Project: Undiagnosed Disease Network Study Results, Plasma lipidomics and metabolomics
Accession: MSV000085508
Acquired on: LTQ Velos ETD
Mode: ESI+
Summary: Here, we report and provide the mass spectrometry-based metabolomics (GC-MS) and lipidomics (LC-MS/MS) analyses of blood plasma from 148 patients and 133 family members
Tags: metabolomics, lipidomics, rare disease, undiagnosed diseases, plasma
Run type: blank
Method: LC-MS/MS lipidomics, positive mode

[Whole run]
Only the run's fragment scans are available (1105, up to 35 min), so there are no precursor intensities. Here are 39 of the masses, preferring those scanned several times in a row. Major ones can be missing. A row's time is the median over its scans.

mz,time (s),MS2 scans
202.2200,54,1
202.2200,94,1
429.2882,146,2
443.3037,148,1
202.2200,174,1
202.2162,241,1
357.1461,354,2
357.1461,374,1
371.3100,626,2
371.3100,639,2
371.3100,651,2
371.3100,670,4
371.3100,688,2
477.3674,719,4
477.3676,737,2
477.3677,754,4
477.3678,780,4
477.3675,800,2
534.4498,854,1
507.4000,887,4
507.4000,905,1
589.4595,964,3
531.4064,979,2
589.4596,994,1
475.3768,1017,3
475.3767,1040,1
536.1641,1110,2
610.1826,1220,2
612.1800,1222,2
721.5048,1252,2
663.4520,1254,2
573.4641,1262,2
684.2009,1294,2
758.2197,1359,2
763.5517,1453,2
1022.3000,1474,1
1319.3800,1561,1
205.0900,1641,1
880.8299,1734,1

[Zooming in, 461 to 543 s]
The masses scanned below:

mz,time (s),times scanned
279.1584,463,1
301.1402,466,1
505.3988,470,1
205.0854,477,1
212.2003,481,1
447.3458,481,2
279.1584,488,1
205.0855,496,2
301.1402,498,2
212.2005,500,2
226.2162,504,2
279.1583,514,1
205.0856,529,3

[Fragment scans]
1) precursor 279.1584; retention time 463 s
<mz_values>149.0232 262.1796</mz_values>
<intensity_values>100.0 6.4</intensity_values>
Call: Likely formula C16H22O4 ([M+H]+, ion C16H23O4+). (p = 0.98) Likely class: Benzene and substituted derivatives.

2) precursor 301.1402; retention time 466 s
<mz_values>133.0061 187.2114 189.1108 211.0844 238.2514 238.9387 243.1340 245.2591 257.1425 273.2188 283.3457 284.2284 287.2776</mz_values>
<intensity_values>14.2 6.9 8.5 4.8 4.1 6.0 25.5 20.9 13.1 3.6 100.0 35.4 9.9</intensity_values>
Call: The ion is C16H22NaO4+. Another ion of the same compound would help confirm this. Some main peaks are unassigned, so the spectrum may be mixed.

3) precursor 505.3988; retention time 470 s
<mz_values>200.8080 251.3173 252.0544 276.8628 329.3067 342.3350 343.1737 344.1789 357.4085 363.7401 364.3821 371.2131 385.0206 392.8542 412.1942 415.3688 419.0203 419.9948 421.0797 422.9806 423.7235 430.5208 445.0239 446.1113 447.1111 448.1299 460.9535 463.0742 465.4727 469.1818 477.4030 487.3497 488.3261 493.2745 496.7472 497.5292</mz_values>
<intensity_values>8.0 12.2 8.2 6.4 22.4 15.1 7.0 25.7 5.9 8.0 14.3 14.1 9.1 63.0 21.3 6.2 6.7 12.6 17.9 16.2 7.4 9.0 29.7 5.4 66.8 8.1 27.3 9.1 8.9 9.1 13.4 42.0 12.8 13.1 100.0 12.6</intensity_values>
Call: Precursor loses CO to 477.4030, C2H8NO4P to 364.3821. No confident formula. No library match.

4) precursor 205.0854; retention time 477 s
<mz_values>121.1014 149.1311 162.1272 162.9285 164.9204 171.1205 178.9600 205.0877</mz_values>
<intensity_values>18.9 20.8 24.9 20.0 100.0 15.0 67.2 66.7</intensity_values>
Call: Likely inorganic or metal-containing ion. (p = 0.80)

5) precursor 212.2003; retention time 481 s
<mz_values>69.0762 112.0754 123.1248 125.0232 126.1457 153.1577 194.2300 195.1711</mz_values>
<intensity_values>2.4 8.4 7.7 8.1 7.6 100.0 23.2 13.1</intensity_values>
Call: Tentative composition C13H26NO+. Some main peaks are unassigned, so the spectrum may be mixed.

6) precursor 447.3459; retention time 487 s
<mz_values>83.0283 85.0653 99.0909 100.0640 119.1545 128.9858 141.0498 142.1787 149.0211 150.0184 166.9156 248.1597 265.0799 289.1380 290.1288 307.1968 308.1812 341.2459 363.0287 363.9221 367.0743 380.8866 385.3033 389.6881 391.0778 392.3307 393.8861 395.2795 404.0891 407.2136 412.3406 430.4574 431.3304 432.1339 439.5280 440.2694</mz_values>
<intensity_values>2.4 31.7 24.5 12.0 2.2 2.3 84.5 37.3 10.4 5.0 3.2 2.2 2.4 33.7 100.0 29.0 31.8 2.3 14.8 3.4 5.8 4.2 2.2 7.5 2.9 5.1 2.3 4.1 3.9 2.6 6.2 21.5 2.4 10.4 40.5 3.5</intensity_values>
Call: Tentative composition C28H47O4+. Some main peaks are unassigned, so the spectrum may be mixed.

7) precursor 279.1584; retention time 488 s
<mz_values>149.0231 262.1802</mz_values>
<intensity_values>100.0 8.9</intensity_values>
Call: [M+H]+ of C16H22O4; a weak lead is Dibutyl phthalate, CCCCOC(=O)c1ccccc1C(=O)OCCCC or something close to it. (p = 0.51) Likely class: Benzene and substituted derivatives.

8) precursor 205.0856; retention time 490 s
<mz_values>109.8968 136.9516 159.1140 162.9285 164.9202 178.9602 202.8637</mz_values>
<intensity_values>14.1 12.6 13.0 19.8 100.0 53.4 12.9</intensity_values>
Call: Likely inorganic or metal-containing ion. (p = 0.80)

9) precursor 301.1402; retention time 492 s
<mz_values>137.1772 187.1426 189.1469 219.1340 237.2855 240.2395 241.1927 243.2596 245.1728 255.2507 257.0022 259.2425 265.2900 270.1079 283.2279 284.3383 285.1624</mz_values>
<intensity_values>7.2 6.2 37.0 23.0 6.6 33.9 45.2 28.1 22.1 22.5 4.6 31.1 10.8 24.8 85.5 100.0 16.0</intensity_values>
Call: The ion is C16H22NaO4+. Another ion of the same compound would help confirm this. Some main peaks are unassigned, so the spectrum may be mixed.

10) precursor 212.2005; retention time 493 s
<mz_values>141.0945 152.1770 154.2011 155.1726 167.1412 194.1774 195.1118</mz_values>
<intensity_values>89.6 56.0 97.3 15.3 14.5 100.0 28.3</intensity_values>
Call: Tentative composition C13H26NO+. Some main peaks are unassigned, so the spectrum may be mixed.

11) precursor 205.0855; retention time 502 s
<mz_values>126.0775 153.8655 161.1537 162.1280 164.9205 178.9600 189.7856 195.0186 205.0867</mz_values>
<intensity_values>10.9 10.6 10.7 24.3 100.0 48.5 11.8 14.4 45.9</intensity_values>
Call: Likely inorganic or metal-containing ion. A better scan would help confirm this. (p = 0.76)

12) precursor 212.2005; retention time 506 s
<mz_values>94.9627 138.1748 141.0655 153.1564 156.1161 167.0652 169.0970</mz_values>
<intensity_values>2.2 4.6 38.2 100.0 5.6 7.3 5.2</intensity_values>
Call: Tentative composition C13H26NO+. Some main peaks are unassigned, so the spectrum may be mixed.

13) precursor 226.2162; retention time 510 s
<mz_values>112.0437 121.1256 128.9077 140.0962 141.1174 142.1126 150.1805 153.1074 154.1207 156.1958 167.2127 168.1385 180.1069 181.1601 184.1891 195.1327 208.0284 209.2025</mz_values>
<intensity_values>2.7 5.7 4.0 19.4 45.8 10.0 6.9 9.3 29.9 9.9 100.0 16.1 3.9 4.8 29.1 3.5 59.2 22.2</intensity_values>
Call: Tentative composition C14H28NO+. A better scan would help confirm this. Some main peaks are unassigned, so the spectrum may be mixed.

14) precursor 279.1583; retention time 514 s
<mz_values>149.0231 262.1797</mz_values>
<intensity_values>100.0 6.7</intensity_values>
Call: Likely formula C16H22O4 ([M+H]+, ion C16H23O4+). (p = 0.98) Likely class: Benzene and substituted derivatives.

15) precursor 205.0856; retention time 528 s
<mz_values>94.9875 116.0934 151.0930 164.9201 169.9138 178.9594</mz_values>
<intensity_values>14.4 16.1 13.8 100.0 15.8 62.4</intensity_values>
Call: Likely inorganic or metal-containing ion. A better scan would help confirm this. (p = 0.74)

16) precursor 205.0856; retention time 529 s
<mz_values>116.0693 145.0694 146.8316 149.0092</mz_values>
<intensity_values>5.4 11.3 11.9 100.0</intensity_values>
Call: Tentative composition C12H13O3+. A better scan would help confirm this. Some main peaks are unassigned, so the spectrum may be mixed.

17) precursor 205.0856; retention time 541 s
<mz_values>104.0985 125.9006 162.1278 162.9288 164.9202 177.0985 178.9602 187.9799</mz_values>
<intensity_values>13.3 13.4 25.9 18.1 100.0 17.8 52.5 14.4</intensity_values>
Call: Likely inorganic or metal-containing ion. (p = 0.80)

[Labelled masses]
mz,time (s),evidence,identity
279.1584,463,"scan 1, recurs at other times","probably C16H22O4 [M+H]+ (perhaps background, or a peak's tail)"
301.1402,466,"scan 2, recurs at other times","probably C16H22NaO4+ (the spectrum may be mixed) (perhaps background, or a peak's tail)"
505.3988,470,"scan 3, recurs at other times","unlabelled (perhaps background, or a peak's tail)"
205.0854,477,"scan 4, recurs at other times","probably an inorganic or metal-containing ion (perhaps background, or a peak's tail)"
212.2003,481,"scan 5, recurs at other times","tentatively C13H26NO+ (the spectrum may be mixed) (perhaps background, or a peak's tail)"
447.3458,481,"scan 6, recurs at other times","tentatively C28H47O4+ (the spectrum may be mixed) (perhaps background, or a peak's tail)"
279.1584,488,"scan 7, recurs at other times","tentatively Dibutyl phthalate or an isomer, C16H22O4 [M+H]+, usually a lab contaminant (perhaps background, or a peak's tail)"
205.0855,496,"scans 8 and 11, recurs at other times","probably an inorganic or metal-containing ion (perhaps background, or a peak's tail)"
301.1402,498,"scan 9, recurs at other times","probably C16H22NaO4+ (the spectrum may be mixed) (perhaps background, or a peak's tail)"
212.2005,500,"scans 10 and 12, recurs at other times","tentatively C13H26NO+ (the spectrum may be mixed) (perhaps background, or a peak's tail)"
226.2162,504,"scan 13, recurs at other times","tentatively C14H28NO+ (the spectrum may be mixed) (perhaps background, or a peak's tail)"
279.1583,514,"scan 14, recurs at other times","probably C16H22O4 [M+H]+ (perhaps background, or a peak's tail)"
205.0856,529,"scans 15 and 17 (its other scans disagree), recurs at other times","probably an inorganic or metal-containing ion (perhaps background, or a peak's tail)"